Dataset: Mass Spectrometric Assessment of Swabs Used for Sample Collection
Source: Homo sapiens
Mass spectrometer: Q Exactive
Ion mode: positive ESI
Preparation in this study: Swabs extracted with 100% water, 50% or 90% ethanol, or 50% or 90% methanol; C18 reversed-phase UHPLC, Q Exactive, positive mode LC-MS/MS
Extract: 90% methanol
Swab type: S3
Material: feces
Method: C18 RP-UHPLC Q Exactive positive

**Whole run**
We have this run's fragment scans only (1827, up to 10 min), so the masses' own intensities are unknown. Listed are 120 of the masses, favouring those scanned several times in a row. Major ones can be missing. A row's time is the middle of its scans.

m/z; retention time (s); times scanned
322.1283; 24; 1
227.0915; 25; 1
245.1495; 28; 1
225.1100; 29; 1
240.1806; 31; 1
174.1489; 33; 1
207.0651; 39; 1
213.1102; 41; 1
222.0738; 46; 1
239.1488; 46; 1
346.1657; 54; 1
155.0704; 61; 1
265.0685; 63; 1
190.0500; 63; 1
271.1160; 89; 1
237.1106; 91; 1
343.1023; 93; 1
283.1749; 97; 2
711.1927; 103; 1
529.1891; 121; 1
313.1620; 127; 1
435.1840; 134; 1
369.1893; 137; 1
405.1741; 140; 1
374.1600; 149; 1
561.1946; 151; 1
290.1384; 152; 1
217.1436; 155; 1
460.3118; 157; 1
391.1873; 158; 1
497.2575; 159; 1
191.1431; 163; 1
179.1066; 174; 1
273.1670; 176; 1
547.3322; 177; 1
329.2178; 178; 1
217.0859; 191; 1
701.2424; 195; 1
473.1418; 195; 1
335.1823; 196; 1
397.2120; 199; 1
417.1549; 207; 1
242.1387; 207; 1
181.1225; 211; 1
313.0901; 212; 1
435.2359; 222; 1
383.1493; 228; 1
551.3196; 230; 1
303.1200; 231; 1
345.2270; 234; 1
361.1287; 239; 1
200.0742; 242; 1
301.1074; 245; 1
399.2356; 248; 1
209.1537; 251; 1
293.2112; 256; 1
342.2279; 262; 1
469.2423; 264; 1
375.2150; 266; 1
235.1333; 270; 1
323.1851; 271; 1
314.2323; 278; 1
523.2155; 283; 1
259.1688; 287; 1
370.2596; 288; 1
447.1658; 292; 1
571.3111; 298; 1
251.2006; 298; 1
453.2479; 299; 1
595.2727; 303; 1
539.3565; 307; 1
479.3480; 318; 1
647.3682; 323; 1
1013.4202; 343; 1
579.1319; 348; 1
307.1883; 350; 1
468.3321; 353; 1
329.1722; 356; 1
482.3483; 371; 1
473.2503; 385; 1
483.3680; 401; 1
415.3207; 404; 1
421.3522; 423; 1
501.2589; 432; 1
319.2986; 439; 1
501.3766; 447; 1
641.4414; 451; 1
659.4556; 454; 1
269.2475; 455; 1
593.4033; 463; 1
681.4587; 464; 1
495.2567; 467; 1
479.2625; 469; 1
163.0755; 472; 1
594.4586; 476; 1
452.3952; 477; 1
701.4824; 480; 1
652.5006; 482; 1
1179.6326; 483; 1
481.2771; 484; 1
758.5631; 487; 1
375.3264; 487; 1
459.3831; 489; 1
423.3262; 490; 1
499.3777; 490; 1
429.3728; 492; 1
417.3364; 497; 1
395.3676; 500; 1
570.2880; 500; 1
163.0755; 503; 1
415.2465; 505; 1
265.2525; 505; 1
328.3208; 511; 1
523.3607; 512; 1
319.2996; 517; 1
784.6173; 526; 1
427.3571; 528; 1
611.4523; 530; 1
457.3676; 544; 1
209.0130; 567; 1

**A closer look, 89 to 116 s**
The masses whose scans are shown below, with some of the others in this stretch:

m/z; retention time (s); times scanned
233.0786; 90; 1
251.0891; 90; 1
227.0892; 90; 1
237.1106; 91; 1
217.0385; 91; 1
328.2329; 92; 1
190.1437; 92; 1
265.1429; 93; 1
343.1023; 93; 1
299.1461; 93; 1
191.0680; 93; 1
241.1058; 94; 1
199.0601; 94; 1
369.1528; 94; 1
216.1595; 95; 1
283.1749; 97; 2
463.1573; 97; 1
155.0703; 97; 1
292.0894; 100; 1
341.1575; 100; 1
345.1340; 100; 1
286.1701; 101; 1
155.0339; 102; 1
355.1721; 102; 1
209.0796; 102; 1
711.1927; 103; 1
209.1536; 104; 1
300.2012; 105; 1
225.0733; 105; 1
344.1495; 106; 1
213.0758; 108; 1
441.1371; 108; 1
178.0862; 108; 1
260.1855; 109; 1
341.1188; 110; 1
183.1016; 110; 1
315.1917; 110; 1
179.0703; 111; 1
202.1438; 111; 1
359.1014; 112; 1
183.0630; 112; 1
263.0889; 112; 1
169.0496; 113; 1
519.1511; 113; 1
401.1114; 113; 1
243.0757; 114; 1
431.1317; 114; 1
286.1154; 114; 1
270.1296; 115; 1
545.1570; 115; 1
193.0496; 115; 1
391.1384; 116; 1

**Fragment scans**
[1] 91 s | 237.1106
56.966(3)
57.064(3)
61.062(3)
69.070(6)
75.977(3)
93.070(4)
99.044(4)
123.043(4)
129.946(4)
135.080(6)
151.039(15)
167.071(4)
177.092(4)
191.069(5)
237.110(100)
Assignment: Precursor loses C2H6O to 191.069. Small ions: 167.071 C9H11O3+, 99.044 C5H7O2+, 93.070 C7H9+, 69.070 C5H9+. No formula scored well. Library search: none.

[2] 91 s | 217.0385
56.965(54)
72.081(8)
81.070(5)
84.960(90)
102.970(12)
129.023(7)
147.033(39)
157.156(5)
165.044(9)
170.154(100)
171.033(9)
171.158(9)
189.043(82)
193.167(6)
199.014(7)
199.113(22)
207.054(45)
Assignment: Probably not a sample metabolite as such: calcium adduct ion, CaC7H13O5+.

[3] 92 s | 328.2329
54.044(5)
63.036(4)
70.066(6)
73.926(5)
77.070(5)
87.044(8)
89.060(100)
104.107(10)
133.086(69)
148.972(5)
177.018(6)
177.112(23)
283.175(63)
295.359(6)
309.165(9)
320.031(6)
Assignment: [M+NH4]+ of C14H30O7; best candidate, uncertain: CCOCCOCCOCCOCCOCCOCCO. Likely class: Organooxygen compounds.
Annotated peaks:
- 87.044 = C4H7O2+
- 89.060 = C4H9O2+
- 177.112 = C8H17O4+
- 283.175 = C12H27O7+
Ranked candidates for C14H30O7 [M+NH4]+:
- CCOCCOCCOCCOCCOCCOCCO (0.60)
- none of these (0.40)

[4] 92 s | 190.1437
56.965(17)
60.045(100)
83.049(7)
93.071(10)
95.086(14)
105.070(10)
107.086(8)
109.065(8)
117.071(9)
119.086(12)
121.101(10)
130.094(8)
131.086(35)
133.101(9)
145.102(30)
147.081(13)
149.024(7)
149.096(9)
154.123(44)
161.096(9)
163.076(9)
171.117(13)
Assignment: The ion is C9H20NO3+.
Annotated peaks:
- 60.045 = C2H6NO+
- 83.049 = C5H7O+
- 93.071 = C7H9+
- 95.086 = C7H11+
- 105.070 = C8H9+
- 107.086 = C8H11+
- 109.065 = C7H9O+
- 119.086 = C9H11+
- 154.123 = C9H16NO+

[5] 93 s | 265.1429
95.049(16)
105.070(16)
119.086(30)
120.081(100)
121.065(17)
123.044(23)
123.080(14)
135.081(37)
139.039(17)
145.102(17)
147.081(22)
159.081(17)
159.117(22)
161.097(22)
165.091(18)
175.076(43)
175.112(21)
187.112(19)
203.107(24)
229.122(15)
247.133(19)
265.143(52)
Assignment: Precursor loses H2O to 247.133, 2 H2O to 229.122, C6H10O4 to 119.086. Small ions: 159.117 C12H15+, 145.102 C11H13+, 139.039 C7H7O3+, 135.081 C9H11O+, 123.080 C8H11O+, 123.044 C7H7O2+, 121.065 C8H9O+, 120.081 C8H10N+, 119.086 C9H11+, 105.070 C8H9+, 95.049 C6H7O+. Possible markers: 120.081 (phenylalanine immonium). No formula scored well. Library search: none.

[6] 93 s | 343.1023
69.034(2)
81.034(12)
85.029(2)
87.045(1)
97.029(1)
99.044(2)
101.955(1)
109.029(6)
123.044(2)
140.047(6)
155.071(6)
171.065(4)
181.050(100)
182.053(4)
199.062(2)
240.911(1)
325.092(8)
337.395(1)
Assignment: Tentatively COc1cc(C(=O)OCC2OC(O)C(O)C(O)C2O)cc(OC)c1O or a related isomer (C15H20O10, [M+H-H2O]+). Likely class: Tannins.
Annotated peaks:
- 81.034 = C5H5O+
- 109.029 = C6H5O2+
- 155.071 = C8H11O3+
- 171.065 = C8H11O4+
- 181.050 = C9H9O4+
- 325.092 = C15H17O8+
Ranked candidates for C15H20O10 [M+H-H2O]+:
- COc1cc(C(=O)OCC2OC(O)C(O)C(O)C2O)cc(OC)c1O (0.36)
- Benzoic acid + 1O, 2MeO, O-Hex, COc1cc(C(=O)OC2OC(CO)C(O)C(O)C2O)cc(OC)c1O (0.05)
- none of these (0.59)

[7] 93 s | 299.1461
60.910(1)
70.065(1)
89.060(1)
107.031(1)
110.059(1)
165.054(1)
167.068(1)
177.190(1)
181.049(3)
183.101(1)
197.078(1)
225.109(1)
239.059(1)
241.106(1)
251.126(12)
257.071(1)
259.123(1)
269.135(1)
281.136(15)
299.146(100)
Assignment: C13H24NaO6+; most likely C13H24O6 as [M+Na]+. No structure assigned.
Annotated peaks:
- 89.060 = C4H9O2+
- 167.068 = C7H12NaO3+
- 183.101 = C10H15O3+
- 197.078 = C8H14NaO4+
- 225.109 = C10H18NaO4+
- 241.106 = C10H18NaO5+
- 251.126 = C12H20NaO4+
- 269.135 = C12H22NaO5+
- 281.136 = C13H22NaO5+
- 299.146 = C13H24NaO6+ precursor

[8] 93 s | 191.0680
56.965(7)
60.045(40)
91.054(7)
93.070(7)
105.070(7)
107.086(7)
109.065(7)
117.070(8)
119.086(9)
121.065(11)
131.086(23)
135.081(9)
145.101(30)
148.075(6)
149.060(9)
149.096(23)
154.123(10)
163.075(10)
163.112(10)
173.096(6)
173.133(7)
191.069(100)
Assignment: Tentative composition C9H12NaO3+. This ion alone may not settle the call.

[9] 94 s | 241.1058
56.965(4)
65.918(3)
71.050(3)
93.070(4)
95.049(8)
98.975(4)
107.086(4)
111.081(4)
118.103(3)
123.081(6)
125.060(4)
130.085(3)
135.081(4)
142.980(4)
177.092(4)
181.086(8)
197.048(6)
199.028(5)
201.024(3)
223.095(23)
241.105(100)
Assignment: Precursor loses H2O to 223.095, C2H4O2 to 181.086. Small ions: 135.081 C9H11O+, 125.060 C7H9O2+, 123.081 C8H11O+, 111.081 C7H11O+, 107.086 C8H11+, 95.049 C6H7O+, 93.070 C7H9+, 71.050 C4H7O+. Candidate ion formulas, none certain: C11H14N4NaO+, score 0.13. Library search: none.

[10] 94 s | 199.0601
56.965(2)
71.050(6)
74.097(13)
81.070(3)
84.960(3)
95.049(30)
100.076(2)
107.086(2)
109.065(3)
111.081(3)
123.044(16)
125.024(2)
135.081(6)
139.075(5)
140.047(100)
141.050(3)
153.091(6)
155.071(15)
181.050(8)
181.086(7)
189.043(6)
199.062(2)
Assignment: Tentatively Syringic acid, COc1cc(C(=O)O)cc(OC)c1O or a related isomer (C9H10O5, [M+H]+). Likely class: Benzene and substituted derivatives.
Annotated peaks:
- 71.050 = C4H7O+
- 95.049 = C6H7O+
- 123.044 = C7H7O2+
- 140.047 = C7H8O3+•
- 155.071 = C8H11O3+
- 181.050 = C9H9O4+
- 199.062 = C9H11O5+ precursor
Ranked candidates for C9H10O5 [M+H]+:
- Syringic acid, COc1cc(C(=O)O)cc(OC)c1O (0.34)
- 3-Hydroxy-4,5-dimethoxybenzoic acid, COc1cc(C(=O)O)cc(O)c1OC (0.19)
- none of these (0.47)

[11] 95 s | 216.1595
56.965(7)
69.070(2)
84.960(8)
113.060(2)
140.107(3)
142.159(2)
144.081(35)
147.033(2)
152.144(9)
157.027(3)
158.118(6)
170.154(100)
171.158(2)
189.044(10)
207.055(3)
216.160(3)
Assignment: C11H22NO3+; most likely C11H21NO3 as [M+H]+. No structure assigned. Likely class: Carboxylic acids and derivatives.
Annotated peaks:
- 152.144 = C10H18N+
- 158.118 = C8H16NO2+
- 170.154 = C10H20NO+
- 216.160 = C11H22NO3+ precursor

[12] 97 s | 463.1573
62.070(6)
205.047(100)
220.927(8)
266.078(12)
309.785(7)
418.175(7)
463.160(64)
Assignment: Tentative composition C21H28NaO10+.
Annotated peaks:
- 205.047 = C9H10NaO4+
- 266.078 = C13H14O6+•
- 463.160 = C21H28NaO10+ precursor

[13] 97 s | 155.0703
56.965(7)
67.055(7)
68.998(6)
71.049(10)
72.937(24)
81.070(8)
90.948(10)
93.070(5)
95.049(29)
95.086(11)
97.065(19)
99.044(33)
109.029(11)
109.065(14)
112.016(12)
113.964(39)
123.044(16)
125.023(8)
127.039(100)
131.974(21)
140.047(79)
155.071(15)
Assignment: The ion is C8H11O3+. May be an in-source fragment.
Annotated peaks:
- 67.055 = C5H7+
- 68.998 = C3HO2+
- 71.049 = C4H7O+
- 81.070 = C6H9+
- 93.070 = C7H9+
- 95.049 = C6H7O+
- 97.065 = C6H9O+
- 99.044 = C5H7O2+
- 109.029 = C6H5O2+
- 109.065 = C7H9O+
- 112.016 = C5H4O3+•
- 123.044 = C7H7O2+
- 125.023 = C6H5O3+
- 127.039 = C6H7O3+
- 140.047 = C7H8O3+•
- 155.071 = C8H11O3+ precursor

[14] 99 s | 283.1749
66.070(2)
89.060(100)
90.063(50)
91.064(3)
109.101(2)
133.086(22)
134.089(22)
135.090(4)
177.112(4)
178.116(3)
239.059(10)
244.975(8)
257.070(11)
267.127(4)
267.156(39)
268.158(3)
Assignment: Tentatively Hexaethylene glycol, OCCOCCOCCOCCOCCOCCO or a related isomer (C12H26O7, [M+H]+). Much of the strong signal is not assigned to this ion.

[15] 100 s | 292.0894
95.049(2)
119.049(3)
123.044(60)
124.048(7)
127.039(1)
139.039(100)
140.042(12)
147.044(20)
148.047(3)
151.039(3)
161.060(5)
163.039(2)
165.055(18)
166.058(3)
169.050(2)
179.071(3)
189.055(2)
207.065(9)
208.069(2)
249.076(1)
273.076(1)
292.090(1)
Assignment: [M+H]+ of C15H14O6; best candidate, uncertain: epicatechin, Oc1cc(O)c2c(c1)OC(c1ccc(O)c(O)c1)C(O)C2. The selected precursor is its M+1 isotope peak.

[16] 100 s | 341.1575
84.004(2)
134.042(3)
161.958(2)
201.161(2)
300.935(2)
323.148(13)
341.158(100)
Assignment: Tentative composition C15H26NaO7+. This scan alone may not settle the call.
Annotated peaks:
- 323.148 = C15H24NaO6+
- 341.158 = C15H26NaO7+ precursor

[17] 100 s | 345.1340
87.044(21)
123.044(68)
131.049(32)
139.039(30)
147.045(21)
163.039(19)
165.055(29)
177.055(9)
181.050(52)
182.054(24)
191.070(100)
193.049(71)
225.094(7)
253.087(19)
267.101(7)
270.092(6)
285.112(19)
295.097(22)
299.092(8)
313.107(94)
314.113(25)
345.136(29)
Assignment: Tentative composition C19H21O6+. This scan alone may not settle the call.
Annotated peaks:
- 87.044 = C4H7O2+
- 123.044 = C7H7O2+
- 131.049 = C9H7O+
- 139.039 = C7H7O3+
- 147.045 = C9H7O2+
- 163.039 = C9H7O3+
- 165.055 = C9H9O3+
- 177.055 = C10H9O3+
- 181.050 = C9H9O4+
- 191.070 = C11H11O3+
- 193.049 = C10H9O4+
- 253.087 = C16H13O3+
- 267.101 = C17H15O3+
- 285.112 = C17H17O4+
- 295.097 = C18H15O4+
- 299.092 = C17H15O5+
- 313.107 = C18H17O5+
- 345.136 = C19H21O6+ precursor

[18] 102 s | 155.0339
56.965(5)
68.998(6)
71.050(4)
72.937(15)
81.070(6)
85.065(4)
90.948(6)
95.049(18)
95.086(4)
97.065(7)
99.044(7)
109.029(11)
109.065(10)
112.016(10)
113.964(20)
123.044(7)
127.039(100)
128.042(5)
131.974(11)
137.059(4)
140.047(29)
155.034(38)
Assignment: C7H7O4+; most likely C7H6O4 as [M+H]+. No structure assigned.
Annotated peaks:
- 68.998 = C3HO2+
- 71.050 = C4H7O+
- 99.044 = C5H7O2+
- 109.029 = C6H5O2+
- 112.016 = C5H4O3+•
- 127.039 = C6H7O3+
- 155.034 = C7H7O4+ precursor

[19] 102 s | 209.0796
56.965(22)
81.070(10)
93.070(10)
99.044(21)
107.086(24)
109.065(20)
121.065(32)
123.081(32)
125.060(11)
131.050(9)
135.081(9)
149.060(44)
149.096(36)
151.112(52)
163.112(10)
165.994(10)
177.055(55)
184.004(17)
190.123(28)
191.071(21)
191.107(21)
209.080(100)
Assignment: The ion is C11H13O4+.
Annotated peaks:
- 81.070 = C6H9+
- 93.070 = C7H9+
- 99.044 = C5H7O2+
- 107.086 = C8H11+
- 109.065 = C7H9O+
- 121.065 = C8H9O+
- 123.081 = C8H11O+
- 125.060 = C7H9O2+
- 131.050 = C9H7O+
- 135.081 = C9H11O+
- 149.060 = C9H9O2+
- 177.055 = C10H9O3+
- 191.071 = C11H11O3+
- 209.080 = C11H13O4+ precursor

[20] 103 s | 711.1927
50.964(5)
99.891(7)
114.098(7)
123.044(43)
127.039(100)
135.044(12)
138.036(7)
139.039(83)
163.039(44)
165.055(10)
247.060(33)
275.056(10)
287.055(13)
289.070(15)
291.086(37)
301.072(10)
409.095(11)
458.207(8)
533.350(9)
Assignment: C35H35O16+; most likely C35H34O16 as [M+H]+. No structure assigned. Likely class: Flavonoids.
Annotated peaks:
- 123.044 = C7H7O2+
- 127.039 = C6H7O3+
- 135.044 = C8H7O2+
- 139.039 = C7H7O3+
- 163.039 = C9H7O3+
- 165.055 = C9H9O3+
- 247.060 = C13H11O5+
- 275.056 = C14H11O6+
- 287.055 = C15H11O6+
- 289.070 = C15H13O6+
- 291.086 = C15H15O6+
- 301.072 = C16H13O6+
Ranked candidates for C35H34O16 [M+H]+:
- Oc1cc(O)c2c(c1)OC(c1ccc(O)c(O)c1)C(OC1OCC(O)C(O)C1O)C2c1c(O)cc(O)c2c1OC(c1ccc(O)c(O)c1)C(O)C2 (in silico) (0.05)
- Oc1cc(O)c2c(c1)OC(c1ccc(O)c(O)c1)C(O)C2c1c(O)cc(O)c2c1OC(c1ccc(O)c(O)c1)C(OC1OCC(O)C(O)C1O)C2 (in silico) (0.03)
- Oc1cc(O)c2c(c1)OC(c1ccc(O)c(O)c1)C(O)C2c1c(OC2OCC(O)C(O)C2O)cc(O)c2c1OC(c1ccc(O)c(O)c1)C(O)C2 (0.03)
- none of these (0.89)

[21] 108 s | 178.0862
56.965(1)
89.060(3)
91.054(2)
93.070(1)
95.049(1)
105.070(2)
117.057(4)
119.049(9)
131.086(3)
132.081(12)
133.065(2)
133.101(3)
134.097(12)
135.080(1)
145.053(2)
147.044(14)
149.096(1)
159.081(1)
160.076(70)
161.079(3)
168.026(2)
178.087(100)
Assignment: C10H12NO2+; most likely C10H11NO2 as [M+H]+. No structure assigned.
Annotated peaks:
- 119.049 = C8H7O+
- 132.081 = C9H10N+
- 134.097 = C9H12N+
- 147.044 = C9H7O2+
- 160.076 = C10H10NO+
- 178.087 = C10H12NO2+ precursor
Ranked candidates for C10H11NO2 [M+H]+:
- CN1CC23CC1C=CC2=CC(=O)O3 (0.06)
- 3-(methylaminomethyl)-3H-2-benzofuran-1-one, CNCC1OC(=O)c2ccccc21 (0.06)
- none of these (0.88)

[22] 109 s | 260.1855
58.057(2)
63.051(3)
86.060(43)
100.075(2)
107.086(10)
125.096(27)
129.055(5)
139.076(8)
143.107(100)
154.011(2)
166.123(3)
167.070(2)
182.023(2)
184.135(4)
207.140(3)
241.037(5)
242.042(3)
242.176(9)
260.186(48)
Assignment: The ion is C13H26NO4+.
Annotated peaks:
- 86.060 = C4H8NO+
- 107.086 = C8H11+
- 129.055 = C6H9O3+
- 139.076 = C8H11O2+
- 143.107 = C8H15O2+
- 242.176 = C13H24NO3+
- 260.186 = C13H26NO4+ precursor

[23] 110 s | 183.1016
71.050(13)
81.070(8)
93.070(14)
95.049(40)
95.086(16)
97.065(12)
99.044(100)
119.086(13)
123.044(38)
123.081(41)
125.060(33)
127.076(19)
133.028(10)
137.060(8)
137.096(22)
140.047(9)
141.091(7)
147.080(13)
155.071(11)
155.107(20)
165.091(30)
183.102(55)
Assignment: The ion is C10H15O3+.
Annotated peaks:
- 71.050 = C4H7O+
- 81.070 = C6H9+
- 93.070 = C7H9+
- 95.049 = C6H7O+
- 95.086 = C7H11+
- 97.065 = C6H9O+
- 99.044 = C5H7O2+
- 119.086 = C9H11+
- 123.044 = C7H7O2+
- 123.081 = C8H11O+
- 125.060 = C7H9O2+
- 127.076 = C7H11O2+
- 137.060 = C8H9O2+
- 137.096 = C9H13O+
- 141.091 = C8H13O2+
- 147.080 = C10H11O+
- 155.071 = C8H11O3+
- 155.107 = C9H15O2+
- 165.091 = C10H13O2+
- 183.102 = C10H15O3+ precursor

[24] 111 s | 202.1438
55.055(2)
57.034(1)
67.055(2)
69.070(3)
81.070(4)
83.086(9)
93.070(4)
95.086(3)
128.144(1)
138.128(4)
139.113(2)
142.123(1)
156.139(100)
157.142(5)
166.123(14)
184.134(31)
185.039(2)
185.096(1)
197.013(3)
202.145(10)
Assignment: C10H20NO3+; most likely C10H19NO3 as [M+H]+. No structure assigned. Likely class: Carboxylic acids and derivatives.
Annotated peaks:
- 81.070 = C6H9+
- 83.086 = C6H11+
- 93.070 = C7H9+
- 138.128 = C9H16N+
- 156.139 = C9H18NO+
- 166.123 = C10H16NO+
- 184.134 = C10H18NO2+
- 202.145 = C10H20NO3+ precursor

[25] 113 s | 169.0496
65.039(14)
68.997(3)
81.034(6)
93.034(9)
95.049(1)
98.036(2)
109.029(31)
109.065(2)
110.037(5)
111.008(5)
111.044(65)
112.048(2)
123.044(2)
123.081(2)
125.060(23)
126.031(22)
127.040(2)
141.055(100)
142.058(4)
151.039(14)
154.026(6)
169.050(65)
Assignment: The ion is C8H9O4+.
Annotated peaks:
- 65.039 = C5H5+
- 81.034 = C5H5O+
- 93.034 = C6H5O+
- 109.029 = C6H5O2+
- 111.008 = C5H3O3+
- 111.044 = C6H7O2+
- 125.060 = C7H9O2+
- 126.031 = C6H6O3+•
- 141.055 = C7H9O3+
- 151.039 = C8H7O3+
- 169.050 = C8H9O4+ precursor

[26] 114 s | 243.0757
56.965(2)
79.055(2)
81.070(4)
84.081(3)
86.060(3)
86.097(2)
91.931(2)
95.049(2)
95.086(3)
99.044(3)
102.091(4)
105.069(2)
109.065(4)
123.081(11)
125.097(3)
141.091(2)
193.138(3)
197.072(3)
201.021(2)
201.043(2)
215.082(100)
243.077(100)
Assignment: C13H11N2O3+; most likely C13H10N2O3 as [M+H]+. No structure assigned.
Annotated peaks:
- 215.082 = C12H11N2O2+
- 243.077 = C13H11N2O3+ precursor

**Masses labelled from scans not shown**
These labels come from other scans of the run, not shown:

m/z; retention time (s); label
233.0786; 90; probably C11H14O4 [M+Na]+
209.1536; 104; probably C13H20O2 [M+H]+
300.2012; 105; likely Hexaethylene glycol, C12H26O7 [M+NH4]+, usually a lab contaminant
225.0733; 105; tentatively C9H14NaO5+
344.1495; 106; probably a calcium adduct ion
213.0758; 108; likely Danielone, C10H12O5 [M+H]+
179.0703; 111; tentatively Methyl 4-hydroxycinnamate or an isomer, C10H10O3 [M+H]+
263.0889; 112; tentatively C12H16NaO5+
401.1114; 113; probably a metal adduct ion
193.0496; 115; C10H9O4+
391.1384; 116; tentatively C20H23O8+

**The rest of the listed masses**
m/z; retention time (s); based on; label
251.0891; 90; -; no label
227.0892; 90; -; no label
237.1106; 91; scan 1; no label
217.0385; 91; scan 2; probably a calcium adduct ion
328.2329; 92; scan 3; tentatively CCOCCOCCOCCOCCOCCOCCO, C14H30O7 [M+NH4]+, usually a lab contaminant
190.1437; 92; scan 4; C9H20NO3+
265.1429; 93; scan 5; no label
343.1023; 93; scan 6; tentatively COc1cc(C(=O)OCC2OC(O)C(O)C(O)C2O)cc(OC)c1O or an isomer, C15H20O10 [M+H-H2O]+
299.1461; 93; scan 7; probably C13H24O6 [M+Na]+
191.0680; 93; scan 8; tentatively C9H12NaO3+
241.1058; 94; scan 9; no label
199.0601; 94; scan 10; tentatively Syringic acid or an isomer, C9H10O5 [M+H]+
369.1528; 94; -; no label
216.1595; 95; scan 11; probably C11H21NO3 [M+H]+
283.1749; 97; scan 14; tentatively Hexaethylene glycol or an isomer, C12H26O7 [M+H]+ (the spectrum may be mixed), usually a lab contaminant
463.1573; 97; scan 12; tentatively C21H28NaO10+
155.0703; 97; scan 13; C8H11O3+
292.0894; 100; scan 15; perhaps an isotope peak of C15H15O6+
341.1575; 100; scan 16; tentatively C15H26NaO7+
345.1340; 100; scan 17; tentatively C19H21O6+
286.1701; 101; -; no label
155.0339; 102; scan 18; probably C7H6O4 [M+H]+
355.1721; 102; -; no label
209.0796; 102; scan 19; C11H13O4+
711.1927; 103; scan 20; probably C35H34O16 [M+H]+
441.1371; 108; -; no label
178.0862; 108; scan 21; probably C10H11NO2 [M+H]+
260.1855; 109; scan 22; C13H26NO4+
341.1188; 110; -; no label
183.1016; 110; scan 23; C10H15O3+
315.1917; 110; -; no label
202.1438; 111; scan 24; probably C10H19NO3 [M+H]+
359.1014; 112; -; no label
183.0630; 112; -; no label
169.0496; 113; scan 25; C8H9O4+
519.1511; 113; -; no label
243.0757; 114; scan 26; probably C13H10N2O3 [M+H]+
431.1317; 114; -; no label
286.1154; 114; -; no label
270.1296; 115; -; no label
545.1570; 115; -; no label